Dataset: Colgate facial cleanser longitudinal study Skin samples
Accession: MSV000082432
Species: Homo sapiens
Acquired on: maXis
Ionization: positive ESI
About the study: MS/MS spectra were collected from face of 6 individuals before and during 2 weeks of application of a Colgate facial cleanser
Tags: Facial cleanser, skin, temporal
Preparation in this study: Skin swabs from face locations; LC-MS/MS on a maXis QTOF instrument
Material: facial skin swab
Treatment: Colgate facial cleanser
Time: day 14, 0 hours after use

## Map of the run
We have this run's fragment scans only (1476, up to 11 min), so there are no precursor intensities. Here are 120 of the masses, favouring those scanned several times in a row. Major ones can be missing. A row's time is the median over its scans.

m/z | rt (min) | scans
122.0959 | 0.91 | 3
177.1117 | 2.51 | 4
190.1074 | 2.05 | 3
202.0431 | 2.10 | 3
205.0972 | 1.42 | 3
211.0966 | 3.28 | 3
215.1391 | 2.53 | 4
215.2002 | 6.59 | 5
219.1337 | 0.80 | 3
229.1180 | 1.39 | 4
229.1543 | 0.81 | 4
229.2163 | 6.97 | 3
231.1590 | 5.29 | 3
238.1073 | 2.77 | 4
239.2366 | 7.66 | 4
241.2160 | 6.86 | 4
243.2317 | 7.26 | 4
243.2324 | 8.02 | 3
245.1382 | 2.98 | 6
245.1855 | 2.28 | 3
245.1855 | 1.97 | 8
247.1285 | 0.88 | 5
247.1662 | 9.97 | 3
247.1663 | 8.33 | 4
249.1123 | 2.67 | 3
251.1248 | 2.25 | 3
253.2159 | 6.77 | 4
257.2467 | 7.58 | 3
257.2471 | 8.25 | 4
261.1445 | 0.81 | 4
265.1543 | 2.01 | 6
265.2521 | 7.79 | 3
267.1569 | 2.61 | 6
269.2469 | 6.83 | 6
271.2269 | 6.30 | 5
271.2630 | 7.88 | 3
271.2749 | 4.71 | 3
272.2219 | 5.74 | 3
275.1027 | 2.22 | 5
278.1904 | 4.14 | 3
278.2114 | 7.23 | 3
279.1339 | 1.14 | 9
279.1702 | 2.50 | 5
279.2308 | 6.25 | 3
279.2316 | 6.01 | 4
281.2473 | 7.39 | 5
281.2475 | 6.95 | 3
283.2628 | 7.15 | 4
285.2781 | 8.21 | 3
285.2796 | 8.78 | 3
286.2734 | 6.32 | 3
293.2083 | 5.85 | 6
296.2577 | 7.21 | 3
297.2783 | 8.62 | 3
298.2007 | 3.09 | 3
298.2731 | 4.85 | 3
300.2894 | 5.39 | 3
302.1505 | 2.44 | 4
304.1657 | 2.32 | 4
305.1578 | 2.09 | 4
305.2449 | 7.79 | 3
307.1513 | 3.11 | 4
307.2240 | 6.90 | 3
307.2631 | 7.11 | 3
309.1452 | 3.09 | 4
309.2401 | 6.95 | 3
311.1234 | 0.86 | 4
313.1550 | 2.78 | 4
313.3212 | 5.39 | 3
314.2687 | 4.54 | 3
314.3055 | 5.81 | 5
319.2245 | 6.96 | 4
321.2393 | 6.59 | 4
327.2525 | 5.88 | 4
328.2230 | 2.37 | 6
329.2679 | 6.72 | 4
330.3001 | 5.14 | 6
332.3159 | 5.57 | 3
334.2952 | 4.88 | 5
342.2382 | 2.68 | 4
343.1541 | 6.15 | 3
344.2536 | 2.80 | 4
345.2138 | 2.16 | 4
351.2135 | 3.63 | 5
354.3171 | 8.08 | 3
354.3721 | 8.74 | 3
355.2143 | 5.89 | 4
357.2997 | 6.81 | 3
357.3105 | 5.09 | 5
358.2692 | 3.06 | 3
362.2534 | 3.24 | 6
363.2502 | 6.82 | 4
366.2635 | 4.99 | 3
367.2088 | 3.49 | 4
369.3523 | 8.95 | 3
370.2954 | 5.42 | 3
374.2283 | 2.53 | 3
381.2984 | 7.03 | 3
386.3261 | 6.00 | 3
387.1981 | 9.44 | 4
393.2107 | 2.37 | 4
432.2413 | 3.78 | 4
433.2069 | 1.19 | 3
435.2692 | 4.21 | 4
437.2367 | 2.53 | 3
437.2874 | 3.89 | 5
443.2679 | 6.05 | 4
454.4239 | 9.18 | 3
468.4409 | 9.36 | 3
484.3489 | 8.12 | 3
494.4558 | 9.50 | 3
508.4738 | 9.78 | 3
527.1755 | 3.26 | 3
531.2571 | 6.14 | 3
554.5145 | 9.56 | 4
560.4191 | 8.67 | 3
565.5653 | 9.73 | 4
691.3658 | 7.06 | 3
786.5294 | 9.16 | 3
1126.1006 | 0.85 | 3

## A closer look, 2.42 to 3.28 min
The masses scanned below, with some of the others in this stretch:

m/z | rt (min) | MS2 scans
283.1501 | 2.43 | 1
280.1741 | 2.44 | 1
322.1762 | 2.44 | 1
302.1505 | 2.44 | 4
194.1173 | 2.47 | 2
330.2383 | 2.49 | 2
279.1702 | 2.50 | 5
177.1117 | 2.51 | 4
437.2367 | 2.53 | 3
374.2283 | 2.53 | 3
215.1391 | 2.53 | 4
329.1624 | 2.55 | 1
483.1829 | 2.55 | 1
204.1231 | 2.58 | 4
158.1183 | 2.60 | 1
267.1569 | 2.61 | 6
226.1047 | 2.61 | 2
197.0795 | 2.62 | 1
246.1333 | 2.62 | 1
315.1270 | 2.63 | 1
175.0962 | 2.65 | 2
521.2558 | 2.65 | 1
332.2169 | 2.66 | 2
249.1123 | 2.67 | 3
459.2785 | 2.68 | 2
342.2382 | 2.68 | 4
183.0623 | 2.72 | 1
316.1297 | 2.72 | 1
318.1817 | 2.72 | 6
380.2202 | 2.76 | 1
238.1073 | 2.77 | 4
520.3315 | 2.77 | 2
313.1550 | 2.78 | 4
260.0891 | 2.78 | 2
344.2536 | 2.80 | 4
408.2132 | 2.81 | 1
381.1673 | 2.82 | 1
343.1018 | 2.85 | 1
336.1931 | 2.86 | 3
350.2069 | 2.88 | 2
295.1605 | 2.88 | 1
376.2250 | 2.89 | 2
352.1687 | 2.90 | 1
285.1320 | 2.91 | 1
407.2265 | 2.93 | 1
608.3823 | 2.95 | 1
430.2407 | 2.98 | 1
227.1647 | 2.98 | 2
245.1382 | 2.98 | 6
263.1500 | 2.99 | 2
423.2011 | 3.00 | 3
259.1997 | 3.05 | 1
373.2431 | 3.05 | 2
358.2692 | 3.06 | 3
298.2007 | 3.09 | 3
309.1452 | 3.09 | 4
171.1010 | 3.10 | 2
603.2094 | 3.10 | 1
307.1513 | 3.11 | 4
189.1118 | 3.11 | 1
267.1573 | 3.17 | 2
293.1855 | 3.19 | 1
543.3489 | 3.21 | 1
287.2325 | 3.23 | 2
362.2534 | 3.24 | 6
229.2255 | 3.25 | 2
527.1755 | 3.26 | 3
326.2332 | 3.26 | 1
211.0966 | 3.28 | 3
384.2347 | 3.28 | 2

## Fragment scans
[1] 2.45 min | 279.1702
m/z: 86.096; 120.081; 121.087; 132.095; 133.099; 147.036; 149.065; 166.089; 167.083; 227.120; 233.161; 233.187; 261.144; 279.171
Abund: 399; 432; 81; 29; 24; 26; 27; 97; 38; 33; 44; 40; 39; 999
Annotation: Ion C15H23N2O3+, likely [M+H]+ of C15H22N2O3; structure open. A better scan would help confirm this. Confidence 0.87.
Peak formulas, by exact mass: m/z 279.171 C15H23N2O3+ precursor; m/z 120.081 C8H10N+; m/z 86.096 C5H12N+
Chance of each structure for C15H22N2O3 [M+H]+: H-Leu-Phe-OH, CC(C)CC(N)C(=O)NC(Cc1ccccc1)C(=O)O, p=0.12; H-Ile-Phe, CCC(C)C(N)C(=O)NC(Cc1ccccc1)C(=O)O, p=0.05; other, p=0.83

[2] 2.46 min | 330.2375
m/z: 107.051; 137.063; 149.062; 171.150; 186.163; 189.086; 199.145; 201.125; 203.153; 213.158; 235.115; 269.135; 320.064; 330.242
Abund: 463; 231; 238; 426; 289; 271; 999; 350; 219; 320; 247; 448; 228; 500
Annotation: Small ions: 171.150 C9H19N2O+.

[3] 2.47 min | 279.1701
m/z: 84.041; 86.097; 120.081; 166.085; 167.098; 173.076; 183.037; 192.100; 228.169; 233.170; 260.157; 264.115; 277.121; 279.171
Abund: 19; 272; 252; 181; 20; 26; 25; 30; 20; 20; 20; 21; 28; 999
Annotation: Ion C15H23N2O3+, likely [M+H]+ of C15H22N2O3; structure open. A better scan would help confirm this. Confidence 0.88.
Peak formulas, by exact mass: m/z 279.171 C15H23N2O3+ precursor; m/z 192.100 C11H14NO2+ loss of C4H9NO; m/z 166.085 C9H12NO2+; m/z 120.081 C8H10N+; m/z 86.097 C5H12N+

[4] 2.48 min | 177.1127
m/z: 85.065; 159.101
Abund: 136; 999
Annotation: Ion C8H17O4+, likely [M+H]+ of C8H16O4; structure open. A better scan would help confirm this. Confidence 0.70.
Peak formulas, by exact mass: m/z 159.101 C8H15O3+ loss of H2O; m/z 85.065 C5H9O+ loss of C3H8O3
Chance of each structure for C8H16O4 [M+H]+: 2,3-dihydroxypropyl 2-methylbutanoate, CCC(C)C(=O)OCC(O)CO, p=0.08; pentanoic acid 2,3-dihydroxy-propyl ester, CCCCC(=O)OCC(O)CO, p=0.08; 5-(2,3-dihydroxypropoxy)pentan-2-one, CC(=O)CCCOCC(O)CO, p=0.04; 3-(3-methylbutyryl)-glycerol, CC(C)CC(=O)OCC(O)CO, p=0.03; other, p=0.77

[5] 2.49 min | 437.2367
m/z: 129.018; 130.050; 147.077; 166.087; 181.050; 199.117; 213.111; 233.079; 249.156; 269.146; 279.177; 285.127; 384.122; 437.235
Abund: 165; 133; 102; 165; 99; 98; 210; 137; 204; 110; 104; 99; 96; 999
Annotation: Best ion formula, uncertain: C18H38NaO10+. This ion alone may not settle the call.

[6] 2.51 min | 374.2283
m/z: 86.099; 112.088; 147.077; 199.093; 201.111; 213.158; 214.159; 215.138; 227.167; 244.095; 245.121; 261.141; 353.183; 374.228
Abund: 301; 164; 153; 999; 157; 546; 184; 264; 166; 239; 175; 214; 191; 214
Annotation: Unknown.

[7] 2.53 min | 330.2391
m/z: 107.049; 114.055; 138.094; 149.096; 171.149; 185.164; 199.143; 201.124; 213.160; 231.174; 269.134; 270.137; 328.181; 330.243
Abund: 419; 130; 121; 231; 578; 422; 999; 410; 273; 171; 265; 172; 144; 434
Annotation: Small ions: 114.055 C5H8NO2+. Candidate ion formulas, none certain: C16H32N3O4+ 0.08.

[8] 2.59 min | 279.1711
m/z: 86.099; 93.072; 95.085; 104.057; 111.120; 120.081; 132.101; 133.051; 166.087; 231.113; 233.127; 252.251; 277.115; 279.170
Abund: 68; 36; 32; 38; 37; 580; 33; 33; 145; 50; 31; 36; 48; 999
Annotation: Ion C15H23N2O3+, likely [M+H]+ of C15H22N2O3; structure open. Confidence 0.94.
Peak formulas, by exact mass: m/z 279.170 C15H23N2O3+ precursor; m/z 233.127 C13H17N2O2+ loss of C2H6O; m/z 231.113 C13H15N2O2+; m/z 132.101 C6H14NO2+; m/z 120.081 C8H10N+; m/z 95.085 C7H11+

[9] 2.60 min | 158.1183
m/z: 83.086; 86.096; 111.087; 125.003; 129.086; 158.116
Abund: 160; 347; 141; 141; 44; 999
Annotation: Best ion formula, uncertain: C8H16NO2+. May be an in-source fragment. Confidence 0.51.
Peak formulas, by exact mass: m/z 158.116 C8H16NO2+ precursor; m/z 86.096 C5H12N+ loss of C3H4O2; m/z 83.086 C6H11+ loss of C2H5NO2

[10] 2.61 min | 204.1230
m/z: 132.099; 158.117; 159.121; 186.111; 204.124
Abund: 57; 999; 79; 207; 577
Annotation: The ion is C9H18NO4+. Confidence 0.92.
Peak formulas, by exact mass: m/z 204.124 C9H18NO4+ precursor; m/z 186.111 C9H16NO3+ loss of H2O; m/z 158.117 C8H16NO2+ loss of CH2O2

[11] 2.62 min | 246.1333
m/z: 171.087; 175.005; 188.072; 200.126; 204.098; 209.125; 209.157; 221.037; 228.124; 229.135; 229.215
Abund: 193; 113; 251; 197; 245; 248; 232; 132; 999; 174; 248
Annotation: Best ion formula, uncertain: C11H20NO5+.

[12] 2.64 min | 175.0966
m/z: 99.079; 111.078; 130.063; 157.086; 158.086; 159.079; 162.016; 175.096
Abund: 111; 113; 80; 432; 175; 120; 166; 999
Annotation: Ion C8H15O4+, likely [M+H]+ of C8H14O4; structure open. Confidence 0.92.
Peak formulas, by exact mass: m/z 175.096 C8H15O4+ precursor; m/z 157.086 C8H13O3+ loss of H2O; m/z 99.079 C6H11O+ loss of C2H4O3

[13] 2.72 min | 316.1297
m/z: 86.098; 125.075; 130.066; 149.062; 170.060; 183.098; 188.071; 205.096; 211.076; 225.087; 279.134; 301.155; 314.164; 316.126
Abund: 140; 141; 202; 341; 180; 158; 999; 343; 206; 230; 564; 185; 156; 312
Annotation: Small ions: 130.066 C9H8N+. Possible markers: 130.066 (indole methylene).

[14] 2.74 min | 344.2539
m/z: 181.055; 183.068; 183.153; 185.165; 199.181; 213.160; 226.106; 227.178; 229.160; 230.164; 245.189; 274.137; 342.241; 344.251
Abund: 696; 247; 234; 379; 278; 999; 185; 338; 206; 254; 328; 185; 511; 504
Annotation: Best ion formula, uncertain: C17H34N3O4+. The call may need more than this one scan.

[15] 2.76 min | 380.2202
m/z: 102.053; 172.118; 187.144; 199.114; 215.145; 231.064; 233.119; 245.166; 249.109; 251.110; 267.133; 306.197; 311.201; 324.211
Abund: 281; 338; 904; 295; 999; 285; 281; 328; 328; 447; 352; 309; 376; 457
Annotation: Unknown.

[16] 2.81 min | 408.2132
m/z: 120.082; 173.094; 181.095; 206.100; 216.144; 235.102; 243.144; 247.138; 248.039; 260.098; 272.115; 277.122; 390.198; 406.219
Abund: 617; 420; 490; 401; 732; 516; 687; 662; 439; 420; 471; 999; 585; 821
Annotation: Small ions: 120.082 C8H10N+. Possible markers: 120.082 (phenylalanine immonium).

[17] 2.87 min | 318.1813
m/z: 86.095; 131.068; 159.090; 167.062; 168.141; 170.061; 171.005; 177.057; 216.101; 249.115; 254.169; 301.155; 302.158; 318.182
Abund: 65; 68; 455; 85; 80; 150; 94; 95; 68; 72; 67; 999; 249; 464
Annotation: Ion C17H24N3O3+, likely [M+H]+ of C17H23N3O3; structure open. Confidence 0.91.
Peak formulas, by exact mass: m/z 318.182 C17H24N3O3+ precursor; m/z 301.155 C17H21N2O3+ loss of NH3; m/z 216.101 C13H14NO2+; m/z 170.061 C11H8NO+; m/z 159.090 C10H11N2+
Chance of each structure for C17H23N3O3 [M+H]+: tryptophylisoleucine, CCC(C)C(NC(=O)C(N)Cc1c[nH]c2ccccc12)C(=O)O, p=0.29; CC(C)CC(NC(=O)C(N)Cc1c[nH]c2ccccc12)C(=O)O, p=0.21; other, p=0.50

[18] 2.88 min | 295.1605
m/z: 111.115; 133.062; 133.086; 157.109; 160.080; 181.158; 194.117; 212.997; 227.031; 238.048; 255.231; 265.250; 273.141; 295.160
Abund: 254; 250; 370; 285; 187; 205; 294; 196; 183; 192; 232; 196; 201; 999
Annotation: Small ions: 111.115 C8H15+.

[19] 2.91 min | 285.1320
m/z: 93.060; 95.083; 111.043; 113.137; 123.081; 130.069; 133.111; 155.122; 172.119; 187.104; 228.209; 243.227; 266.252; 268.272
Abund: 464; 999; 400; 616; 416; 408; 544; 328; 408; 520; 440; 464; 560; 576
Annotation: Precursor loses C6H10O5 to 123.081. Small ions: 123.081 C8H11O+.

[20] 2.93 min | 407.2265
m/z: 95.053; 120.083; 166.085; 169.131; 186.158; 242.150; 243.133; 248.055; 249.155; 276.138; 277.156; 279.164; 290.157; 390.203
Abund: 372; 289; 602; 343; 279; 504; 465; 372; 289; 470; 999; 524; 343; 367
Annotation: Candidate ion formulas, none certain: C20H31N4O5+ 0.21.

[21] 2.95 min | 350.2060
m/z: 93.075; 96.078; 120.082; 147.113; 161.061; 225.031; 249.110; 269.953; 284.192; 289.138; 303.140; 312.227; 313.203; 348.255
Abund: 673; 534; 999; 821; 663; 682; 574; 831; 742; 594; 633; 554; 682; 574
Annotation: The ion is C18H28N3O4+. A better scan would help confirm this. Some main peaks are unassigned, so the spectrum may be mixed.

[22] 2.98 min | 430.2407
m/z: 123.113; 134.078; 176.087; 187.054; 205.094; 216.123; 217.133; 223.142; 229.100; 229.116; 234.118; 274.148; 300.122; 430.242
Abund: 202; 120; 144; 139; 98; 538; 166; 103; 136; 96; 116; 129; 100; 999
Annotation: No confident match or formula.

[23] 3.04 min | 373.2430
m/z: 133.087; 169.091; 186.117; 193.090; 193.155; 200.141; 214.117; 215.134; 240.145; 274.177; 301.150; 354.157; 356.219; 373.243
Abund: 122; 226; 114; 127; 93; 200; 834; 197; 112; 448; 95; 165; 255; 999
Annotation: Candidate ion formulas, none certain: C17H33N4O5+ 0.31.

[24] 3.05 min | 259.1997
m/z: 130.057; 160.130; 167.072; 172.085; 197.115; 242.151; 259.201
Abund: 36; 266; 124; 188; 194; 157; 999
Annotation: The ion is C13H27N2O3+. A better scan would help confirm this.

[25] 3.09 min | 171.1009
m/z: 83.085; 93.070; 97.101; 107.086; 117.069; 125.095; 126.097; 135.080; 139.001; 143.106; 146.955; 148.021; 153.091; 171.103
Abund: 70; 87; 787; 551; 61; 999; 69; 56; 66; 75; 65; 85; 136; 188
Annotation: The ion is C9H15O3+. Confidence 0.98.
Peak formulas, by exact mass: m/z 171.103 C9H15O3+ precursor; m/z 153.091 C9H13O2+ loss of H2O; m/z 143.106 C8H15O2+ loss of CO; m/z 135.080 C9H11O+ loss of 2 H2O; m/z 125.095 C8H13O+ loss of CH2O2; m/z 117.069 C9H9+ loss of 3 H2O; m/z 107.086 C8H11+ loss of CH2O2 + H2O; m/z 97.101 C7H13+ loss of C2H2O3; m/z 93.070 C7H9+ loss of C2H6O3; m/z 83.085 C6H11+ loss of C3H4O3

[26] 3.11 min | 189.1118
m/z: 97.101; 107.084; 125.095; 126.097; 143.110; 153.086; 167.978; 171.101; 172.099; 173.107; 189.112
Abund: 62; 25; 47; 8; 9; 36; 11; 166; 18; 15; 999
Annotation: Neutral formula C9H16O4 ([M+H]+); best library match Azelaic acid, SMILES O=C(O)CCCCCCCC(=O)O. In shorthand, FA 9:1;O2. No standard was run, so an isomer is possible.
Peak formulas, by exact mass: m/z 189.112 C9H17O4+ precursor; m/z 171.101 C9H15O3+ loss of H2O; m/z 125.095 C8H13O+ loss of CH2O2 + H2O; m/z 107.084 C8H11+; m/z 97.101 C7H13+ loss of C2H4O4

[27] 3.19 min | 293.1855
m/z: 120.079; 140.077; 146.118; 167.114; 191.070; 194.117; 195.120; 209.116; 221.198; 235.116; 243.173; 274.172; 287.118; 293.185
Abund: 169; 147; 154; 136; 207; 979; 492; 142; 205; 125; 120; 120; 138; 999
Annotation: Ion C16H25N2O3+, likely [M+H]+ of C16H24N2O3; structure open.

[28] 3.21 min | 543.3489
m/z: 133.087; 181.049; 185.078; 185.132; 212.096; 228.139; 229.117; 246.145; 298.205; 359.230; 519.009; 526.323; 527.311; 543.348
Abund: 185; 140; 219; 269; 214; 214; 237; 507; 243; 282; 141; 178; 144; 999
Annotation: Best ion formula, uncertain: C25H47N6O7+. Confidence 0.81.
Peak formulas, by exact mass: m/z 543.348 C25H47N6O7+ precursor; m/z 526.323 C25H44N5O7+ loss of NH3; m/z 359.230 C16H31N4O5+; m/z 246.145 C10H20N3O4+; m/z 229.117 C10H17N2O4+; m/z 228.139 C15H18NO+; m/z 185.132 C14H17+; m/z 181.049 C9H9O4+

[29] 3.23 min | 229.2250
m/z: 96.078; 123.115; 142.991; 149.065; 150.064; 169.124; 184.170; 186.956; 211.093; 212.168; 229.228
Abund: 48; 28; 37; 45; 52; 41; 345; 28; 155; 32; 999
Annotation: The ion is C13H29N2O+. A better scan would help confirm this.

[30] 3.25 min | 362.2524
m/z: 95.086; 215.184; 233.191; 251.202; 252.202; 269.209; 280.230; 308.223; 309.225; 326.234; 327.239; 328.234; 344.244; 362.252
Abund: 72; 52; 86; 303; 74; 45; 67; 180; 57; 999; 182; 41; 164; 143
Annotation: Ion C18H36NO6+, likely [M+H]+ of C18H35NO6; structure open. Confidence 0.98. Likely class: Carboxylic acids and derivatives.
Peak formulas, by exact mass: m/z 362.252 C18H36NO6+ precursor; m/z 344.244 C18H34NO5+ loss of H2O; m/z 326.234 C18H32NO4+ loss of 2 H2O; m/z 308.223 C18H30NO3+ loss of 3 H2O; m/z 269.209 C16H29O3+ loss of C2H7NO3; m/z 251.202 C16H27O2+; m/z 233.191 C16H25O+; m/z 95.086 C7H11+
Chance of each structure for C18H35NO6 [M+H]+: O=C(O)CNC(=O)CCCCCCCC(O)C(O)CCCCCCO (in silico), p=0.17; other, p=0.83

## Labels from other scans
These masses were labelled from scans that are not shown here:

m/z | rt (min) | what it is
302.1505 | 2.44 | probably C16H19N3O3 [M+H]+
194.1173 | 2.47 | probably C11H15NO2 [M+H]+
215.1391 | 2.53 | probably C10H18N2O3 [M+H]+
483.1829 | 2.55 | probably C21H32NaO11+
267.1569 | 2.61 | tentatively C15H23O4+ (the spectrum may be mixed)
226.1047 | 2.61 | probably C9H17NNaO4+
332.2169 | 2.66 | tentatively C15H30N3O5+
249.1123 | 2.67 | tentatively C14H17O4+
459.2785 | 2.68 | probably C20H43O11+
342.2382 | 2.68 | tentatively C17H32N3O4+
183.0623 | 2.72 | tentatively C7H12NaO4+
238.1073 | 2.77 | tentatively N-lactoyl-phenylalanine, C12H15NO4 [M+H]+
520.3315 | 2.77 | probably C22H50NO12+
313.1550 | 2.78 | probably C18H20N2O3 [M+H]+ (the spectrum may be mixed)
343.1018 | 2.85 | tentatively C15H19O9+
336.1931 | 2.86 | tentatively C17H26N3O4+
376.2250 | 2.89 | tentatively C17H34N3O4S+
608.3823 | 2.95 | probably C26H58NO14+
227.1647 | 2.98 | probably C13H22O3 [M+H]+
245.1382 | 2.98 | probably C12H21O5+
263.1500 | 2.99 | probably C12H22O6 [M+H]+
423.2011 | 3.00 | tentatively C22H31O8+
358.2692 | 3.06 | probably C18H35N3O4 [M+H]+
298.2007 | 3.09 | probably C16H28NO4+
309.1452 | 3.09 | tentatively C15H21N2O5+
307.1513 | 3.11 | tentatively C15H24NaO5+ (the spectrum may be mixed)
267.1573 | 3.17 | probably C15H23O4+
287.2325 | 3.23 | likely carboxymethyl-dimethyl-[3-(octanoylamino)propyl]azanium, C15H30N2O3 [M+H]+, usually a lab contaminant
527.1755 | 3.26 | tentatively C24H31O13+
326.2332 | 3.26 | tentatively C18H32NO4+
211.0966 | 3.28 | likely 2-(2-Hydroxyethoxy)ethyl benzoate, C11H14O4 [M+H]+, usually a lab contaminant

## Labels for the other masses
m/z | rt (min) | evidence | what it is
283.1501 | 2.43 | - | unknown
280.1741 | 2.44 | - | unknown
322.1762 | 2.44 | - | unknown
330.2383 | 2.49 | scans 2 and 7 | unknown
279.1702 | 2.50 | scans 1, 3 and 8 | probably C15H22N2O3 [M+H]+
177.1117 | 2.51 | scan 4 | probably C8H16O4 [M+H]+
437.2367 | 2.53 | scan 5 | tentatively C18H38NaO10+
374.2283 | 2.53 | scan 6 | unknown
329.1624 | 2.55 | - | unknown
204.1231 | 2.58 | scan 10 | C9H18NO4+
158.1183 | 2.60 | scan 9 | tentatively C8H16NO2+
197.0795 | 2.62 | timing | probably [M+Na]+ of the molecule that gives 175.0962 (C8H14O4)
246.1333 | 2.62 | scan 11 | tentatively C11H20NO5+
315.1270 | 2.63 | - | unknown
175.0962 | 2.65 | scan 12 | probably C8H14O4 [M+H]+
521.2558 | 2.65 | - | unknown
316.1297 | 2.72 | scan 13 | unknown
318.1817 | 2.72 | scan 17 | probably C17H23N3O3 [M+H]+
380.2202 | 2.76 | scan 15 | unknown
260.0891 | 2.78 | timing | probably [M+Na]+ of the molecule that gives 238.1073 (tentatively N-lactoyl-phenylalanine)
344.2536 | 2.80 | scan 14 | tentatively C17H34N3O4+
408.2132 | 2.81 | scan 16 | unknown
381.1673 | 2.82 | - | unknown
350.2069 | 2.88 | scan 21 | probably C18H28N3O4+ (the spectrum may be mixed)
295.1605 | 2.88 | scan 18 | unknown
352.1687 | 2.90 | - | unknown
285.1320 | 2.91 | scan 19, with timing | probably [M+Na]+ of the molecule that gives 263.1500 (C12H22O6)
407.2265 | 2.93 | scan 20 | unknown
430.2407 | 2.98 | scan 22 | unknown
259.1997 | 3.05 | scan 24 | probably C13H27N2O3+
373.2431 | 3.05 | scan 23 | unknown
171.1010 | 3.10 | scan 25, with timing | probably [M+H-H2O]+ of the molecule that gives 189.1118 (putatively Azelaic acid)
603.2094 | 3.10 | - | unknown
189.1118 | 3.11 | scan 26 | putatively Azelaic acid, C9H16O4 [M+H]+
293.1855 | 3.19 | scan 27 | probably C16H24N2O3 [M+H]+
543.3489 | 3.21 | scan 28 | tentatively C25H47N6O7+
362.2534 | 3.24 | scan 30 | probably C18H35NO6 [M+H]+
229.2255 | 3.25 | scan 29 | probably C13H29N2O+
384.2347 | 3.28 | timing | probably [M+Na]+ of the molecule that gives 362.2534 (C18H35NO6)

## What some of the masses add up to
- At 2.65 min, 2 masses probably come from one molecule, C8H14O4: 175.0962 [M+H]+ and 197.0795 [M+Na]+.
- At 2.77 min, 2 masses probably come from one molecule, tentatively N-lactoyl-phenylalanine (C12H15NO4): 238.1073 [M+H]+ and 260.0891 [M+Na]+.
- At 2.99 min, 2 masses probably come from one molecule, C12H22O6: 263.1500 [M+H]+ and 285.1320 [M+Na]+.
- At 3.11 min, 2 masses probably come from one molecule, putatively Azelaic acid (C9H16O4): 189.1118 [M+H]+ and 171.1010 [M+H-H2O]+.
- At 3.24 min, 2 masses probably come from one molecule, C18H35NO6: 362.2534 [M+H]+ and 384.2347 [M+Na]+.